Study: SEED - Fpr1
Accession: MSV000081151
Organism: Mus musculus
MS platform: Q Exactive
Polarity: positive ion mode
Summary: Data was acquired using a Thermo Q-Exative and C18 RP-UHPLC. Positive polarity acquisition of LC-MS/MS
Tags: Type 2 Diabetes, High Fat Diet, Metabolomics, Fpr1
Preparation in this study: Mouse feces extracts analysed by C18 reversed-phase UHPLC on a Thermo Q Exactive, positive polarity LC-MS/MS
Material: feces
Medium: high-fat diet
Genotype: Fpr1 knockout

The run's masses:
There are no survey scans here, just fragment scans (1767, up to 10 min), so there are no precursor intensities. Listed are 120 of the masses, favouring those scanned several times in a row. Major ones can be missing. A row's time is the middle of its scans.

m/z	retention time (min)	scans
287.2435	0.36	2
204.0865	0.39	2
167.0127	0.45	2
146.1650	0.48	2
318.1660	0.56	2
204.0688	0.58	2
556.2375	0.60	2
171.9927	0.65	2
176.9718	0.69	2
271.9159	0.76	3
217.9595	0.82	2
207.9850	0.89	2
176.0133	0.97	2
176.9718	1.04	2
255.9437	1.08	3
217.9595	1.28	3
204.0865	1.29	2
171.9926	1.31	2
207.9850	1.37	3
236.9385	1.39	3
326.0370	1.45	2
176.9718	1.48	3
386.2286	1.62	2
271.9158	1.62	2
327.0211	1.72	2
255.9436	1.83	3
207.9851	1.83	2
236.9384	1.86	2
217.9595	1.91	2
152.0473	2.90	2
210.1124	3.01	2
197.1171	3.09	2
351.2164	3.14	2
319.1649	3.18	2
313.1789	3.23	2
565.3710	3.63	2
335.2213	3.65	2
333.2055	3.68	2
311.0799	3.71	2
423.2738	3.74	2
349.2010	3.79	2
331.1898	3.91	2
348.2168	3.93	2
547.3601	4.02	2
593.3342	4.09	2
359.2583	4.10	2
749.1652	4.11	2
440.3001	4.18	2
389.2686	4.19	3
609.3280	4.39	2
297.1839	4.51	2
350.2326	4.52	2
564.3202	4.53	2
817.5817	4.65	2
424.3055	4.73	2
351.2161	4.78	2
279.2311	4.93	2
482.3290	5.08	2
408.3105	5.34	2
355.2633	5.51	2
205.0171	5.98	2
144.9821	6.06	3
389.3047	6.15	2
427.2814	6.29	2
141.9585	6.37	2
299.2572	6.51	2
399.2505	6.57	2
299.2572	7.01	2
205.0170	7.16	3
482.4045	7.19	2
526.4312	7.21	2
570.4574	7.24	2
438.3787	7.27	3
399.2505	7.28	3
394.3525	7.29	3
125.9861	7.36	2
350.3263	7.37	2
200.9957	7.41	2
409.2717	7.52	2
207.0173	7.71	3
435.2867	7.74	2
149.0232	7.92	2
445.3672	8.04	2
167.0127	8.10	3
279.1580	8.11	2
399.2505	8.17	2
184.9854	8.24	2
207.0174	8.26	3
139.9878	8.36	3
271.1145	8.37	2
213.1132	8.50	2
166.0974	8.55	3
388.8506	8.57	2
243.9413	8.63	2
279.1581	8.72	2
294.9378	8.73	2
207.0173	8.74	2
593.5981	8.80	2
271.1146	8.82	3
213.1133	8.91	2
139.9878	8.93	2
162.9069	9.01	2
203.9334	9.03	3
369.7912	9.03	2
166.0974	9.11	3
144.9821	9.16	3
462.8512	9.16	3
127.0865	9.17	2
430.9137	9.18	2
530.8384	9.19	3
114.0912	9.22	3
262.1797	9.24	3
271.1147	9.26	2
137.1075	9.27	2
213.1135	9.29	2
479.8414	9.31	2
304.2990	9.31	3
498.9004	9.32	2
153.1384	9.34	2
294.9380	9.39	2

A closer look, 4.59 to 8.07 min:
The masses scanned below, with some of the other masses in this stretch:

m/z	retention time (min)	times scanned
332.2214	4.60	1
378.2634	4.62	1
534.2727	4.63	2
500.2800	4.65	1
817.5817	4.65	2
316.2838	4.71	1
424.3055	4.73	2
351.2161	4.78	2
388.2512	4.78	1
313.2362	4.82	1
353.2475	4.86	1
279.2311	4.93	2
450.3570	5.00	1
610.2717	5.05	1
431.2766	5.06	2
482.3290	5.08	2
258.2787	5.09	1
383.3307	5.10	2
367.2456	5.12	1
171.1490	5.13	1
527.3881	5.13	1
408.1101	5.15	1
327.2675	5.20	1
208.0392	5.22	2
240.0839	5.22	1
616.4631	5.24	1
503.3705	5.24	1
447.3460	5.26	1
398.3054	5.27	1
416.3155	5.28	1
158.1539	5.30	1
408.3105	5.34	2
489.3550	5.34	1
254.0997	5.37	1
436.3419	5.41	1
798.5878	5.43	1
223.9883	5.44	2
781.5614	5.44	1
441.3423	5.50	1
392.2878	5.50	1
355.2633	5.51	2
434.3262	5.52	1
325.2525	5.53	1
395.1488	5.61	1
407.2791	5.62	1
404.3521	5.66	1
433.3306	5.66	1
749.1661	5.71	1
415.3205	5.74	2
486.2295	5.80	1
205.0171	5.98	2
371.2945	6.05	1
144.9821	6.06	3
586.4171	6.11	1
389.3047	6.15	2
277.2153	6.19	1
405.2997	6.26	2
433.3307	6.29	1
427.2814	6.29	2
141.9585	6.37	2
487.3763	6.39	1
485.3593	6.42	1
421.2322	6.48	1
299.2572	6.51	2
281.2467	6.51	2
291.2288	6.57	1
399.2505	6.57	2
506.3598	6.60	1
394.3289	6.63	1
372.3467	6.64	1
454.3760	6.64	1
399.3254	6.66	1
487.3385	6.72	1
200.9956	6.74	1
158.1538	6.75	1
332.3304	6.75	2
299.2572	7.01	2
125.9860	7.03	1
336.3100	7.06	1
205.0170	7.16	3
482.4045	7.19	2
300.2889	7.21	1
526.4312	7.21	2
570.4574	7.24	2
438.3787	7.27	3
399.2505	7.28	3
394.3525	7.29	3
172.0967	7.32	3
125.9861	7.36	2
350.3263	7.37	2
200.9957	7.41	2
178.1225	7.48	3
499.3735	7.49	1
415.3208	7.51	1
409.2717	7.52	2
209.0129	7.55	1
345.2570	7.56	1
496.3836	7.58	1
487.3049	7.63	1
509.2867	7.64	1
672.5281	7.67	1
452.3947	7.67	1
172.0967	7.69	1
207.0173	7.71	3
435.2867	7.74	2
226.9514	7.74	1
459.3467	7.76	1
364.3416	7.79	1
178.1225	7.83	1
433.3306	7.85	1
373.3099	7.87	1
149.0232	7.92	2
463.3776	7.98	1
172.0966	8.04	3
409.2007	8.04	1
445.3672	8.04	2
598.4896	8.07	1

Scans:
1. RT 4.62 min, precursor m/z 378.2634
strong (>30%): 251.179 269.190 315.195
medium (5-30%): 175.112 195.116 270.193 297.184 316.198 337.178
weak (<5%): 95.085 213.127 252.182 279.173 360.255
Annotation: Composition C22H36NO4+; not identified further. Class: Prenol lipids.
Peak assignments: m/z 315.195 C20H27O3+; m/z 297.184 C20H25O2+; m/z 269.190 C19H25O+; m/z 251.179 C19H23+; m/z 195.116 C15H15+; m/z 175.112 C12H15O+; m/z 95.085 C7H11+

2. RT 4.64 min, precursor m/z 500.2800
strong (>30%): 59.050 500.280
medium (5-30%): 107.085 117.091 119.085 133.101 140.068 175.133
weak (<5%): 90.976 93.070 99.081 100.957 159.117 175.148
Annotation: Ion C27H43NNaO4S+, likely [M+Na]+ of C27H43NO4S; structure open. Class: Steroids and steroid derivatives. Another ion of the same compound would help confirm this.
Peak assignments: m/z 500.280 C27H43NNaO4S+ precursor; m/z 175.148 C13H19+; m/z 175.133 C9H19O3+; m/z 159.117 C12H15+; m/z 140.068 C5H11NNaO2+; m/z 133.101 C10H13+; m/z 119.085 C9H11+; m/z 117.091 C6H13O2+; m/z 107.085 C8H11+; m/z 99.081 C6H11O+; m/z 93.070 C7H9+; m/z 59.050 C3H7O+

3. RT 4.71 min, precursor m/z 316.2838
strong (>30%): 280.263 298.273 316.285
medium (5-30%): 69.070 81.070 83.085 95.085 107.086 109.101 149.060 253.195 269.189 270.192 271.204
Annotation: Best ion formula, uncertain: C18H38NO3+.
Peak assignments: m/z 316.285 C18H38NO3+ precursor; m/z 298.273 C18H36NO2+ loss of H2O; m/z 280.263 C18H34NO+ loss of 2 H2O; m/z 109.101 C8H13+; m/z 107.086 C8H11+; m/z 95.085 C7H11+; m/z 83.085 C6H11+; m/z 81.070 C6H9+; m/z 69.070 C5H9+

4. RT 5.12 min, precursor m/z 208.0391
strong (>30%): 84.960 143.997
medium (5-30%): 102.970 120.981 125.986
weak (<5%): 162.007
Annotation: Likely calcium adduct ion: CaC7H10N3O2+.

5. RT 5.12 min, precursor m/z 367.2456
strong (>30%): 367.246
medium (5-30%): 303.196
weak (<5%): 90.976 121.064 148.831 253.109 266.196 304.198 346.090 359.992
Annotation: Composition C19H36NaO5+; not identified further. Another ion of the same compound would help confirm this.

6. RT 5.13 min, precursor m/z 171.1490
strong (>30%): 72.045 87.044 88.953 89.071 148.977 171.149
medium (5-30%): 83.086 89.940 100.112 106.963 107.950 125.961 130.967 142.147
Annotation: Ion C9H19N2O+, likely [M+H]+ of C9H18N2O; structure open. Much of the strong signal is not assigned to this ion.

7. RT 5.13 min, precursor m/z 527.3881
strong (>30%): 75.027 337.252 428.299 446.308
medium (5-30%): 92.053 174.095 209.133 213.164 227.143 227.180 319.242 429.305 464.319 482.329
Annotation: Ion C29H55N2O4S+, likely [M+NH4]+ of C29H51NO4S; structure open. Class: Steroids and steroid derivatives.
Peak assignments: m/z 482.329 C27H48NO4S+ loss of C2H7N; m/z 464.319 C27H46NO3S+; m/z 446.308 C27H44NO2S+; m/z 429.305 C24H45O4S+ loss of C5H10N2; m/z 428.299 C27H42NOS+; m/z 337.252 C16H37N2O3S+; m/z 319.242 C16H35N2O2S+; m/z 227.180 C17H23+; m/z 227.143 C16H19O+; m/z 213.164 C16H21+; m/z 174.095 C8H16NOS+; m/z 92.053 C3H10NS+; m/z 75.027 C3H7S+

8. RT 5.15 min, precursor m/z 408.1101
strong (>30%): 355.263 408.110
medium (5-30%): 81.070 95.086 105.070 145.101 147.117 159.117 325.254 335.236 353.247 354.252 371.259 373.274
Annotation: Composition C18H19N5NaO3S+; not identified further. Another ion of the same compound would help confirm this.

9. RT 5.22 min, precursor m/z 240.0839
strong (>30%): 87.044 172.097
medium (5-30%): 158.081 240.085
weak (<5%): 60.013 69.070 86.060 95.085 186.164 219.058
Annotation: Best ion formula, uncertain: C9H15NNaO5+. Another ion of the same compound would help confirm this.
Peak assignments: m/z 240.085 C9H15NNaO5+ precursor; m/z 172.097 C8H14NO3+ loss of CHNaO2; m/z 158.081 C7H12NO3+ loss of C2H3NaO2; m/z 95.085 C7H11+; m/z 87.044 C4H7O2+

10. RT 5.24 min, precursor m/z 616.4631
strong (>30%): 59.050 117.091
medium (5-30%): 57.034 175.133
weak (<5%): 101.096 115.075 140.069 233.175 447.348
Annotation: Likely PPG (10), CC(O)COC(C)COC(C)COC(C)COC(C)COC(C)COC(C)COC(C)COC(C)COC(C)CO (C30H62O11, [M+NH4]+). Class: Organooxygen compounds.
Ranked candidates for C30H62O11 [M+NH4]+: PPG (10), CC(O)COC(C)COC(C)COC(C)COC(C)COC(C)COC(C)COC(C)COC(C)COC(C)CO, p=0.81; CC(O)COC(C)COC(C)COC(C)COC(C)COCC(C)OCC(C)OCC(C)OCC(C)OCC(C)O, p=0.06; none of these, p=0.13
Peak assignments: m/z 233.175 C12H25O4+; m/z 175.133 C9H19O3+; m/z 117.091 C6H13O2+; m/z 115.075 C6H11O2+; m/z 59.050 C3H7O+; m/z 57.034 C3H5O+

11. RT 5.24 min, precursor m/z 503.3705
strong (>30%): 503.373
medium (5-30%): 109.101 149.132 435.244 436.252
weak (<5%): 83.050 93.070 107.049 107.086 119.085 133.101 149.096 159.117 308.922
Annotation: Best ion formula, uncertain: C29H52NaO5+. Another ion of the same compound would help confirm this.
Peak assignments: m/z 503.373 C29H52NaO5+ precursor; m/z 159.117 C12H15+; m/z 149.132 C11H17+; m/z 149.096 C10H13O+; m/z 133.101 C10H13+; m/z 119.085 C9H11+; m/z 109.101 C8H13+; m/z 107.086 C8H11+; m/z 107.049 C7H7O+; m/z 93.070 C7H9+; m/z 83.050 C5H7O+

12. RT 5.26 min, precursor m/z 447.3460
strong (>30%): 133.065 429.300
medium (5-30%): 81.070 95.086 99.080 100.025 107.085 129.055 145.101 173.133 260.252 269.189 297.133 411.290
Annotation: Best ion formula, uncertain: C28H47O4+.
Ranked candidates for C28H46O4 [M+H]+: ergosta-7,22-diene-3beta,5alpha,6beta,9alpha-tetrol, CC(C)C(C)C=CC(C)C1CCC2C3=CC(O)C4(O)CC(O)CCC4(C)C3(O)CCC21C, p=0.10; none of these, p=0.90
Peak assignments: m/z 173.133 C13H17+; m/z 145.101 C11H13+; m/z 133.065 C9H9O+; m/z 129.055 C6H9O3+; m/z 107.085 C8H11+; m/z 99.080 C6H11O+; m/z 95.086 C7H11+; m/z 81.070 C6H9+

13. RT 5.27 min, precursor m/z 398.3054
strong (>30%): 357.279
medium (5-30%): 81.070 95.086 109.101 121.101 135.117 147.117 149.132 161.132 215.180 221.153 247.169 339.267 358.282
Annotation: Best ion formula, uncertain: C26H40NO2+.
Ranked candidates for C26H43NO4 [M+H-2H2O]+: CC(=O)NC1CC2CC(O)CCC2(C)C2CCC3(C)C(C(C)CCC(=O)O)CCC3C12, p=0.10; CC(=O)NC1CCC2(C)C(C1)CC(O)C1C2CCC2(C)C(C(C)CCC(=O)O)CCC12 (in silico), p=0.07; none of these, p=0.83
Peak assignments: m/z 357.279 C24H37O2+ loss of C2H3N; m/z 339.267 C24H35O+ loss of C2H5NO; m/z 247.169 C16H23O2+; m/z 221.153 C14H21O2+; m/z 215.180 C16H23+; m/z 161.132 C12H17+; m/z 149.132 C11H17+; m/z 147.117 C11H15+; m/z 135.117 C10H15+; m/z 121.101 C9H13+; m/z 109.101 C8H13+; m/z 95.086 C7H11+; m/z 81.070 C6H9+

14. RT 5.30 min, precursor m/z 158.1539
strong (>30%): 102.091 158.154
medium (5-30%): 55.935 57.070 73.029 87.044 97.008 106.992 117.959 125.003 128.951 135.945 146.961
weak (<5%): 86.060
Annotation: Ion C9H20NO+, likely [M+H]+ of C9H19NO; structure open.

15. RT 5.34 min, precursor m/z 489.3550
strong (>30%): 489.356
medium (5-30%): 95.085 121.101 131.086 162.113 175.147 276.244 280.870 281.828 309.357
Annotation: Best ion formula, uncertain: C30H49O5+. A better scan would help confirm this.

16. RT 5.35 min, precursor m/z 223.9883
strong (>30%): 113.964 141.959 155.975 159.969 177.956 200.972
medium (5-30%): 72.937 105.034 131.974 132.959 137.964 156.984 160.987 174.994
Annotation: Reads as inorganic or metal-containing ion.

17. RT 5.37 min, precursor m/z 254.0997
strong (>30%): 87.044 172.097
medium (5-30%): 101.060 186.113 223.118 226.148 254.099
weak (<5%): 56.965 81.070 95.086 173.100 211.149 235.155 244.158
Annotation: Tentatively 2-[acetyl(2-acetyloxyethyl)amino]ethyl acetate, CC(=O)OCCN(CCOC(C)=O)C(C)=O (C10H17NO5, [M+Na]+).
Ranked candidates for C10H17NO5 [M+Na]+: 2-[acetyl(2-acetyloxyethyl)amino]ethyl acetate, CC(=O)OCCN(CCOC(C)=O)C(C)=O, p=0.62; none of these, p=0.38
Peak assignments: m/z 254.099 C10H17NNaO5+ precursor; m/z 186.113 C9H16NO3+ loss of CHNaO2; m/z 172.097 C8H14NO3+ loss of C2H3NaO2; m/z 101.060 C5H9O2+; m/z 87.044 C4H7O2+

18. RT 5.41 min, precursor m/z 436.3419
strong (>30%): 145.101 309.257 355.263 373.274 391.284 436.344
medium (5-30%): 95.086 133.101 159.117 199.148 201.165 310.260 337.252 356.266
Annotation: Ion C26H46NO4+, likely [M+NH4]+ of C26H42O4; structure open. Class: Steroids and steroid derivatives.
Ranked candidates for C26H42O4 [M+NH4]+: CCOC(=O)CCC(C)C1CCC2C3CCC4CC(O)CCC4(C)C3CC(=O)C12C (in silico), p=0.13; COC(=O)CCC(C)C1CCC2C3CCC4CC(OC)CCC4(C)C3CC(=O)C12C, p=0.06; none of these, p=0.81
Peak assignments: m/z 436.344 C26H46NO4+ precursor; m/z 391.284 C24H39O4+ loss of C2H7N; m/z 373.274 C24H37O3+; m/z 355.263 C24H35O2+; m/z 337.252 C24H33O+; m/z 309.257 C23H33+; m/z 201.165 C15H21+; m/z 199.148 C15H19+; m/z 159.117 C12H15+; m/z 145.101 C11H13+; m/z 133.101 C10H13+; m/z 95.086 C7H11+

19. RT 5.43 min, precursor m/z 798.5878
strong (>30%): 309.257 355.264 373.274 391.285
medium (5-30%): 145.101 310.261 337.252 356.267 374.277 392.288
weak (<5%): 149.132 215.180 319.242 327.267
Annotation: Likely 12-Ketolithocholic acid, CC(CCC(=O)O)C1CCC2C3CCC4CC(O)CCC4(C)C3CC(=O)C12C or a close isomer (C24H38O4, [2M+NH4]+). Class: Steroids and steroid derivatives. Another ion of the same compound would help confirm this.
Peak assignments: m/z 391.285 C24H39O4+; m/z 373.274 C24H37O3+; m/z 355.264 C24H35O2+; m/z 337.252 C24H33O+; m/z 319.242 C24H31+; m/z 309.257 C23H33+; m/z 149.132 C11H17+; m/z 145.101 C11H13+

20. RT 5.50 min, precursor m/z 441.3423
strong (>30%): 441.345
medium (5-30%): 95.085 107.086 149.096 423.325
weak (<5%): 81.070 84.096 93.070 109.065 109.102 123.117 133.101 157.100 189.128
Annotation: Fragments with one fitting formula: 149.096 C10H13O+, 133.101 C10H13+, 123.117 C9H15+, 109.102 C8H13+, 109.065 C7H9O+, 107.086 C8H11+, 95.085 C7H11+, 93.070 C7H9+, 81.070 C6H9+.

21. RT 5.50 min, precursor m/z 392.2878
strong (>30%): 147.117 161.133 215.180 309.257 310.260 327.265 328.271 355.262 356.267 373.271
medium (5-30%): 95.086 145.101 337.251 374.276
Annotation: Composition C24H39O4+; not identified further. Class: Steroids and steroid derivatives. The selected precursor is its M+1 isotope peak.

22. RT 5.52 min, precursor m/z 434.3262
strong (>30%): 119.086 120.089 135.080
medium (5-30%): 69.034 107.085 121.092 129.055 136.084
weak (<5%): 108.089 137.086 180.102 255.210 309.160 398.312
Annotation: Fragments with one fitting formula: 135.080 C9H11O+, 129.055 C6H9O3+, 119.086 C9H11+, 107.085 C8H11+, 69.034 C4H5O+.

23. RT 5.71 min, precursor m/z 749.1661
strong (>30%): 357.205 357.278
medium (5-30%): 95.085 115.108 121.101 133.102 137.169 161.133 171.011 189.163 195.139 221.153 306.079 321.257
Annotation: Fragments with one fitting formula: 161.133 C12H17+, 133.102 C10H13+, 121.101 C9H13+, 95.085 C7H11+. Tentative formulas, best first: C24H39N4O19P2+, score 0.11.

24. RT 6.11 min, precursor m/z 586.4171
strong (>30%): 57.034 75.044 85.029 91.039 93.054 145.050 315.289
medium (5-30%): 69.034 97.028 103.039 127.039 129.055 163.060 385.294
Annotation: Best ion formula, uncertain: C28H60NO11+. A better scan would help confirm this.
Peak assignments: m/z 315.289 C19H39O3+; m/z 163.060 C6H11O5+; m/z 145.050 C6H9O4+; m/z 129.055 C6H9O3+; m/z 127.039 C6H7O3+; m/z 103.039 C4H7O3+; m/z 97.028 C5H5O2+; m/z 93.054 C3H9O3+; m/z 91.039 C3H7O3+; m/z 85.029 C4H5O2+; m/z 75.044 C3H7O2+; m/z 69.034 C4H5O+; m/z 57.034 C3H5O+

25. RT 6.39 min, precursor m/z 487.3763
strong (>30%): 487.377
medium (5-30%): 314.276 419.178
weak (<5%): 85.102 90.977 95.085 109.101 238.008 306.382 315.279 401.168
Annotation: Fragments with one fitting formula: 109.101 C8H13+, 95.085 C7H11+, 85.102 C6H13+.

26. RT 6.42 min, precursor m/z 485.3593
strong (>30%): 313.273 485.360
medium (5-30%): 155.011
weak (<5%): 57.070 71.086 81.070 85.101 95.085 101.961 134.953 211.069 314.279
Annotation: Fragments with one fitting formula: 95.085 C7H11+, 85.101 C6H13+, 71.086 C5H11+, 57.070 C4H9+.

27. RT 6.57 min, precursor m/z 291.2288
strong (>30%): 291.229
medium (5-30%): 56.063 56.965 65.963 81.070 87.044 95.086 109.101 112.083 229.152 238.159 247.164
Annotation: Composition C17H32NaO2+; not identified further. Another ion of the same compound would help confirm this.

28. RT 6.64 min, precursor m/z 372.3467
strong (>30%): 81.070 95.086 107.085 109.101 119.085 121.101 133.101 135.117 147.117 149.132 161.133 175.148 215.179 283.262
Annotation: Composition C22H46NO3+; not identified further. A better scan would help confirm this.
Ranked candidates for C22H42O3 [M+NH4]+: 6-heptadecyl-4-hydroxyoxan-2-one, CCCCCCCCCCCCCCCCCC1CC(O)CC(=O)O1, p=0.09; none of these, p=0.91
Peak assignments: m/z 283.262 C18H35O2+ loss of C4H11NO; m/z 175.148 C13H19+; m/z 161.133 C12H17+; m/z 149.132 C11H17+; m/z 147.117 C11H15+; m/z 135.117 C10H15+; m/z 133.101 C10H13+; m/z 121.101 C9H13+; m/z 119.085 C9H11+; m/z 109.101 C8H13+; m/z 107.085 C8H11+; m/z 95.086 C7H11+; m/z 81.070 C6H9+

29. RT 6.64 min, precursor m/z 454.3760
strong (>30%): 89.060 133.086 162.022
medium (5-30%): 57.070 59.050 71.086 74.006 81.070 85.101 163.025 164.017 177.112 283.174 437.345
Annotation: Tentatively CCCCCCCCCCCOCCOCCOCCOCCOCCOCCO or a related isomer (C23H48O7, [M+NH4]+).
Peak assignments: m/z 283.174 C12H27O7+; m/z 177.112 C8H17O4+; m/z 133.086 C6H13O3+; m/z 89.060 C4H9O2+; m/z 85.101 C6H13+; m/z 81.070 C6H9+; m/z 71.086 C5H11+; m/z 59.050 C3H7O+; m/z 57.070 C4H9+

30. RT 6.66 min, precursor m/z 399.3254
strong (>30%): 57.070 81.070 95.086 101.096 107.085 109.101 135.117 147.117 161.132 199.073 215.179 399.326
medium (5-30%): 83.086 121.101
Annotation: Composition C27H43O2+; not identified further. Class: Steroids and steroid derivatives.
Ranked candidates: 3-hydroxy-5-cholestenoic acid, CC(CCCC(C)C1CCC2C3CC=C4CC(O)CCC4(C)C3CCC12C)C(=O)O as [M+H-H2O]+, p=0.10; 3beta,7beta-Dihydroxy-5beta-cholestan-26-oic acid, CC(CCCC(C)C1CCC2C3C(O)CC4CC(O)CCC4(C)C3CCC12C)C(=O)O as [M+H-2H2O]+, p=0.04; none of these, p=0.86
Peak assignments: m/z 399.326 C27H43O2+ precursor; m/z 215.179 C16H23+; m/z 161.132 C12H17+; m/z 147.117 C11H15+; m/z 135.117 C10H15+; m/z 121.101 C9H13+; m/z 109.101 C8H13+; m/z 107.085 C8H11+; m/z 101.096 C6H13O+; m/z 95.086 C7H11+; m/z 83.086 C6H11+; m/z 81.070 C6H9+; m/z 57.070 C4H9+

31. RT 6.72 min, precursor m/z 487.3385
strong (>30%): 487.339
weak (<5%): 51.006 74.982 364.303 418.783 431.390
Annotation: Composition C28H48NaO5+; not identified further. Another ion of the same compound would help confirm this.

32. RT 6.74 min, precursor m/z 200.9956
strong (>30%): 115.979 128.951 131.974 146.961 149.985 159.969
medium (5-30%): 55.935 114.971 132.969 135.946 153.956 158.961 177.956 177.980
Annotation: Reads as inorganic or metal-containing ion.

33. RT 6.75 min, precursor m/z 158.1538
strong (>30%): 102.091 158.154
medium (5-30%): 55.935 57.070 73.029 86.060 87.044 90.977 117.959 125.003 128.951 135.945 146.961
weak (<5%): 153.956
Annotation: Ion C9H20NO+, likely [M+H]+ of C9H19NO; structure open.

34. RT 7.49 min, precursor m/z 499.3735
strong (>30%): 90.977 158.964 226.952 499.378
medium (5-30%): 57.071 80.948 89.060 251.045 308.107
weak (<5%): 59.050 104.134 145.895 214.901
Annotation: Fragments with one fitting formula: 89.060 C4H9O2+, 59.050 C3H7O+, 57.071 C4H9+. Commonly read as 89.060 (polyethylene glycol unit), though other structures fit.

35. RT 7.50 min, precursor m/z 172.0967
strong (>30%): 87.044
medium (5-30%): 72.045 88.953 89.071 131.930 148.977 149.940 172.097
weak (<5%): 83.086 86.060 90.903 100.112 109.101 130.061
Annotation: Composition C8H14NO3+; not identified further.
Peak assignments: m/z 172.097 C8H14NO3+ precursor; m/z 87.044 C4H7O2+ loss of C4H7NO; m/z 72.045 C3H6NO+

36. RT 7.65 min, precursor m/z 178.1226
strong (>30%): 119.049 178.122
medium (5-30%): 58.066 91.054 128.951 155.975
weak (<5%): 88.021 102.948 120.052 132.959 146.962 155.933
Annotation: Composition C11H16NO+; not identified further.
Ranked candidates for C11H16NO [M]+: (3-formylphenyl)methyl-trimethylazanium, C[N+](C)(C)Cc1cccc(C=O)c1, p=0.34; (2-formylphenyl)methyl-trimethylazanium, C[N+](C)(C)Cc1ccccc1C=O, p=0.27; trimethyl(phenacyl)azanium, C[N+](C)(C)CC(=O)c1ccccc1, p=0.16; (4-formylphenyl)methyl-trimethylazanium, C[N+](C)(C)Cc1ccc(C=O)cc1, p=0.04; none of these, p=0.19
Peak assignments: m/z 178.122 C11H16NO+ precursor; m/z 119.049 C8H7O+ loss of C3H9N; m/z 91.054 C7H7+ loss of C4H9NO; m/z 58.066 C3H8N+

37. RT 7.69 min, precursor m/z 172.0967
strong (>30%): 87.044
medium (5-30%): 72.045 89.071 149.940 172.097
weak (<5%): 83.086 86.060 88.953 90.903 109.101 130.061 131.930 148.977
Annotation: Composition C8H14NO3+; not identified further.
Peak assignments: m/z 172.097 C8H14NO3+ precursor; m/z 87.044 C4H7O2+ loss of C4H7NO; m/z 72.045 C3H6NO+

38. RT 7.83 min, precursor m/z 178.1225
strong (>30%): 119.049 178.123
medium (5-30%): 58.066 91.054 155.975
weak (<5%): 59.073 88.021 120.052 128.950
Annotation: Composition C11H16NO+; not identified further.
Ranked candidates for C11H16NO [M]+: (3-formylphenyl)methyl-trimethylazanium, C[N+](C)(C)Cc1cccc(C=O)c1, p=0.34; (2-formylphenyl)methyl-trimethylazanium, C[N+](C)(C)Cc1ccccc1C=O, p=0.27; trimethyl(phenacyl)azanium, C[N+](C)(C)CC(=O)c1ccccc1, p=0.16; (4-formylphenyl)methyl-trimethylazanium, C[N+](C)(C)Cc1ccc(C=O)cc1, p=0.04; none of these, p=0.19
Peak assignments: m/z 178.123 C11H16NO+ precursor; m/z 119.049 C8H7O+ loss of C3H9N; m/z 91.054 C7H7+ loss of C4H9NO; m/z 58.066 C3H8N+

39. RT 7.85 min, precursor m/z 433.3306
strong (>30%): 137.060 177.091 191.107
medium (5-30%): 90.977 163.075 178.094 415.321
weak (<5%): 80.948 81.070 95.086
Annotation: Composition C27H45O4+; not identified further. Class: Prenol lipids.
Peak assignments: m/z 415.321 C27H43O3+ loss of H2O; m/z 191.107 C12H15O2+; m/z 177.091 C11H13O2+; m/z 163.075 C10H11O2+; m/z 137.060 C8H9O2+; m/z 81.070 C6H9+

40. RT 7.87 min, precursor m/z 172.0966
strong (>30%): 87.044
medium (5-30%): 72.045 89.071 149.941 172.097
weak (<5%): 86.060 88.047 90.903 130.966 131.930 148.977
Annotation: Composition C8H14NO3+; not identified further.
Peak assignments: m/z 172.097 C8H14NO3+ precursor; m/z 87.044 C4H7O2+ loss of C4H7NO; m/z 72.045 C3H6NO+

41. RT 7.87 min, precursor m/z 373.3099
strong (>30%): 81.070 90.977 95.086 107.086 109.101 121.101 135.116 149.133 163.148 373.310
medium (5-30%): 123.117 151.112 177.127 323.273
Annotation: Composition C25H41O2+; not identified further.
Ranked candidates: COC(=O)CCC(C)C1CCC2C3CCC4CC(O)CCC4(C)C3CCC12C as [M+H-H2O]+, p=0.38; COC(=O)CCC(C)C1CCC2C3CCC4CCCCC4(C)C3=CCC12C as [M+H]+, p=0.07; COC(=O)CCC(C)C1CCC2C3CCC4CCC(O)CC4(C)C3CCC12C as [M+H-H2O]+, p=0.03; CC(CCC(=O)OCO)C1CCC2C3CCC4CCCCC4(C)C3CCC12C as [M+H-H2O]+, p=0.03; COC(=O)CCC(C)C1CCC2C3CCC4(O)CCCCC4(C)C3CCC12C as [M+H-H2O]+, p=0.03; none of these, p=0.46
Peak assignments: m/z 373.310 C25H41O2+ precursor; m/z 323.273 C24H35+; m/z 177.127 C12H17O+; m/z 163.148 C12H19+; m/z 151.112 C10H15O+; m/z 149.133 C11H17+; m/z 135.116 C10H15+; m/z 123.117 C9H15+; m/z 121.101 C9H13+; m/z 109.101 C8H13+; m/z 107.086 C8H11+; m/z 95.086 C7H11+; m/z 81.070 C6H9+

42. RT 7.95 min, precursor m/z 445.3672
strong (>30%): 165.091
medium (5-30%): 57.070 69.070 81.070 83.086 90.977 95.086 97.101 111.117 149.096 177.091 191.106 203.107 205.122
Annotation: Composition C29H49O3+; not identified further. Class: Prenol lipids.
Peak assignments: m/z 205.122 C13H17O2+; m/z 203.107 C13H15O2+; m/z 191.106 C12H15O2+; m/z 177.091 C11H13O2+; m/z 165.091 C10H13O2+; m/z 149.096 C10H13O+; m/z 111.117 C8H15+; m/z 97.101 C7H13+; m/z 95.086 C7H11+; m/z 83.086 C6H11+; m/z 81.070 C6H9+; m/z 69.070 C5H9+; m/z 57.070 C4H9+

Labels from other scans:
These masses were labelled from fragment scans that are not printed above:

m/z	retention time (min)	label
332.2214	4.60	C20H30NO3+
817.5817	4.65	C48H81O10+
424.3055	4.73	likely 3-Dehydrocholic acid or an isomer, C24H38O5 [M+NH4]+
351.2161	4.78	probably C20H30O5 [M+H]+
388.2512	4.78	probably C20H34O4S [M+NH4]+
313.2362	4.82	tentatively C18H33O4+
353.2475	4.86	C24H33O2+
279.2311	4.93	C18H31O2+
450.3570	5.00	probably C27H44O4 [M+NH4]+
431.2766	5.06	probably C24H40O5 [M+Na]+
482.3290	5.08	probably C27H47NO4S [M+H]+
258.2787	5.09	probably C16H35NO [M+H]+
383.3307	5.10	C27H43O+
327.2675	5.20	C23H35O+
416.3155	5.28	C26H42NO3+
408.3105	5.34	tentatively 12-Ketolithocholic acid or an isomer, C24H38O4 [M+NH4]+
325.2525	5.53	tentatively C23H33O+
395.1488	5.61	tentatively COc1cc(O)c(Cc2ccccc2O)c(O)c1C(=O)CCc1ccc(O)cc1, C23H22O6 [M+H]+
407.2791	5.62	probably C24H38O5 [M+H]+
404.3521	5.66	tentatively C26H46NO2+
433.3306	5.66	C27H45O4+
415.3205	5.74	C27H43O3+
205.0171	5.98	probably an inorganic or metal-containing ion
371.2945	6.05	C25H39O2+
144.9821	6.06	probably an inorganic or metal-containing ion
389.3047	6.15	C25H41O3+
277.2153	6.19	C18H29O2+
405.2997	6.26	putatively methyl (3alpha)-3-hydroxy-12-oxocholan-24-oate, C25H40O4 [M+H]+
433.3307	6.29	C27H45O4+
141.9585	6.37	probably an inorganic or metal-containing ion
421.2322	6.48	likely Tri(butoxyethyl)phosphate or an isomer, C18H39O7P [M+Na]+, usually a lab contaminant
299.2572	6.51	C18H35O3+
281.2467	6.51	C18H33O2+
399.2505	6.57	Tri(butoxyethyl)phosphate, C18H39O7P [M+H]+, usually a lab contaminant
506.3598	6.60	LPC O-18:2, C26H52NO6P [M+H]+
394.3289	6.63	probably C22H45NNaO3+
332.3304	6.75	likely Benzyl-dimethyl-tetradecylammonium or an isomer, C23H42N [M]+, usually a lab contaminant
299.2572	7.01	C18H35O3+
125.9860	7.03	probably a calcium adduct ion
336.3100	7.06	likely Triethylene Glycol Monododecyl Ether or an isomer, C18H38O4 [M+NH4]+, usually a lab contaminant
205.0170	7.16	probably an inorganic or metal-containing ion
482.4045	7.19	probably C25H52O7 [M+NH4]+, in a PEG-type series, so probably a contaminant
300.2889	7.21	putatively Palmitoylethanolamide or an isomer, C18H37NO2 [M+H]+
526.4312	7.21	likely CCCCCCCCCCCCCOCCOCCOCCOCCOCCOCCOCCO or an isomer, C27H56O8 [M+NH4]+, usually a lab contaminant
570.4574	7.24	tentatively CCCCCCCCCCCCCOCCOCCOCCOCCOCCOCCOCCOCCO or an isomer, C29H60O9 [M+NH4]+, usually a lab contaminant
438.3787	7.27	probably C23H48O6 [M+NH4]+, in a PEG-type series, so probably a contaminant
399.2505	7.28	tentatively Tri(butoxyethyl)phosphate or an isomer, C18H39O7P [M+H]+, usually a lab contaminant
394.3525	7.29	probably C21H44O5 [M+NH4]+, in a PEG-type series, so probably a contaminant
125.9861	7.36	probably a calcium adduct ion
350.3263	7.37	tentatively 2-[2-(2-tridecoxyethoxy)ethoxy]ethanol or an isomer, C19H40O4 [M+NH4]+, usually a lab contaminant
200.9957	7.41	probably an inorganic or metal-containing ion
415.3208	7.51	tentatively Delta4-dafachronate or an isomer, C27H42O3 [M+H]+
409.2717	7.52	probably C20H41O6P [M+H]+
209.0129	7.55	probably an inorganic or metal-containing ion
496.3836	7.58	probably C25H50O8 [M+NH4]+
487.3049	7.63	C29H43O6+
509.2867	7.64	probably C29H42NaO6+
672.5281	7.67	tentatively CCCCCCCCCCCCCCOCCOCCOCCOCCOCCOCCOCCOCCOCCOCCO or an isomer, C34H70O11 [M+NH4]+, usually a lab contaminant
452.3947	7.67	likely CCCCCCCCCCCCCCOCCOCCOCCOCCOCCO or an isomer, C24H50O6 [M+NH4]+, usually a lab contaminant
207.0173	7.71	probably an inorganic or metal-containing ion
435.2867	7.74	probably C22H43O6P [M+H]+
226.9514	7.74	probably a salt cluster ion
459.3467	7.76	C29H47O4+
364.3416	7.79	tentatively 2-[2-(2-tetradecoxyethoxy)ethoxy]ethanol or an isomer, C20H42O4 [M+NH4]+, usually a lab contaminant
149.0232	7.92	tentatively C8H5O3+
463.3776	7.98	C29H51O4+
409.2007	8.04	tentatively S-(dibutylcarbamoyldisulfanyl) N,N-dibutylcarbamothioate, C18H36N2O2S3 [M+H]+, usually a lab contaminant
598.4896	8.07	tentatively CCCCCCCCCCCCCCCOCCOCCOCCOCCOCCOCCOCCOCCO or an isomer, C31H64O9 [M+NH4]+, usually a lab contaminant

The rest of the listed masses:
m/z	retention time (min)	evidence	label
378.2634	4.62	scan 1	C22H36NO4+
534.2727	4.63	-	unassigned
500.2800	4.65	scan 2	probably C27H43NO4S [M+Na]+
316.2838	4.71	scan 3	tentatively C18H38NO3+
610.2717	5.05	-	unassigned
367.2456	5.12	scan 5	probably C19H36NaO5+
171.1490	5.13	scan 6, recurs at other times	probably C9H18N2O [M+H]+ (the spectrum may be mixed) (perhaps background, or a peak's tail)
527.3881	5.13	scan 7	probably C29H51NO4S [M+NH4]+
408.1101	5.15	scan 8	probably C18H19N5NaO3S+
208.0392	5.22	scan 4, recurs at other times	probably a calcium adduct ion (perhaps background, or a peak's tail)
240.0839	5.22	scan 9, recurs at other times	tentatively C9H15NNaO5+ (perhaps background, or a peak's tail)
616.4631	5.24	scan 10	likely PPG (10), C30H62O11 [M+NH4]+, usually a lab contaminant
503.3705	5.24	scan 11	tentatively C29H52NaO5+
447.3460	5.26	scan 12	tentatively C28H47O4+
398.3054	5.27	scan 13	tentatively C26H40NO2+
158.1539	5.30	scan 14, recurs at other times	probably C9H19NO [M+H]+ (perhaps background, or a peak's tail)
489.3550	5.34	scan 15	tentatively C30H49O5+
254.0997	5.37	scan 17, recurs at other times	tentatively 2-[acetyl(2-acetyloxyethyl)amino]ethyl acetate, C10H17NO5 [M+Na]+, usually a lab contaminant (perhaps background, or a peak's tail)
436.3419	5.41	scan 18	probably C26H42O4 [M+NH4]+
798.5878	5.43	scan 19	likely 12-Ketolithocholic acid or an isomer, C24H38O4 [2M+NH4]+
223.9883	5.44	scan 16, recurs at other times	probably an inorganic or metal-containing ion (perhaps background, or a peak's tail)
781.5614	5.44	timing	probably [2M+H]+ of the molecule that gives 798.5878 (likely 12-Ketolithocholic acid or an isomer)
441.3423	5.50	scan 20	unassigned
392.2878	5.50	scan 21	perhaps an isotope peak of C24H39O4+
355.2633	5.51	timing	probably [M+H-2H2O]+ of the molecule that gives 798.5878 (likely 12-Ketolithocholic acid or an isomer)
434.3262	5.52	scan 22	unassigned
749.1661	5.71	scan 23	unassigned
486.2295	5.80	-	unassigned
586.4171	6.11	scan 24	tentatively C28H60NO11+
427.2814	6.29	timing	probably [M+Na]+ of the molecule that gives 405.2997 (C25H40O4)
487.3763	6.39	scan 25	unassigned
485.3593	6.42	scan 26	unassigned
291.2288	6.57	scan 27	probably C17H32NaO2+
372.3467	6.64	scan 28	probably C22H46NO3+
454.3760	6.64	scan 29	tentatively CCCCCCCCCCCOCCOCCOCCOCCOCCOCCO or an isomer, C23H48O7 [M+NH4]+, usually a lab contaminant
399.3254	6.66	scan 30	C27H43O2+
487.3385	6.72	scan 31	probably C28H48NaO5+
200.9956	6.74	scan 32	probably an inorganic or metal-containing ion
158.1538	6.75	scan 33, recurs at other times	probably C9H19NO [M+H]+ (perhaps background, or a peak's tail)
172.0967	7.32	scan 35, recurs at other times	C8H14NO3+ (perhaps background, or a peak's tail)
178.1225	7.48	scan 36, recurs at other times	C11H16NO+ (perhaps background, or a peak's tail)
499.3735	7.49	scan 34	unassigned
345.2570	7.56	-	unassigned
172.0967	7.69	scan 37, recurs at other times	C8H14NO3+ (perhaps background, or a peak's tail)
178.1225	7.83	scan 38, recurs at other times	C11H16NO+ (perhaps background, or a peak's tail)
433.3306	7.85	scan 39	C27H45O4+
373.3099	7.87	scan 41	C25H41O2+
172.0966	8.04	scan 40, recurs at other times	C8H14NO3+ (perhaps background, or a peak's tail)
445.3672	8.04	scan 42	C29H49O3+

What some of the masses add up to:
- At 5.43 min, 3 masses probably come from one molecule, likely 12-Ketolithocholic acid or an isomer (C24H38O4): 798.5878 [2M+NH4]+, 355.2633 [M+H-2H2O]+ and 781.5614 [2M+H]+.
- At 6.26 min, 2 masses probably come from one molecule, putatively methyl (3alpha)-3-hydroxy-12-oxocholan-24-oate (C25H40O4): 405.2997 [M+H]+ and 427.2814 [M+Na]+.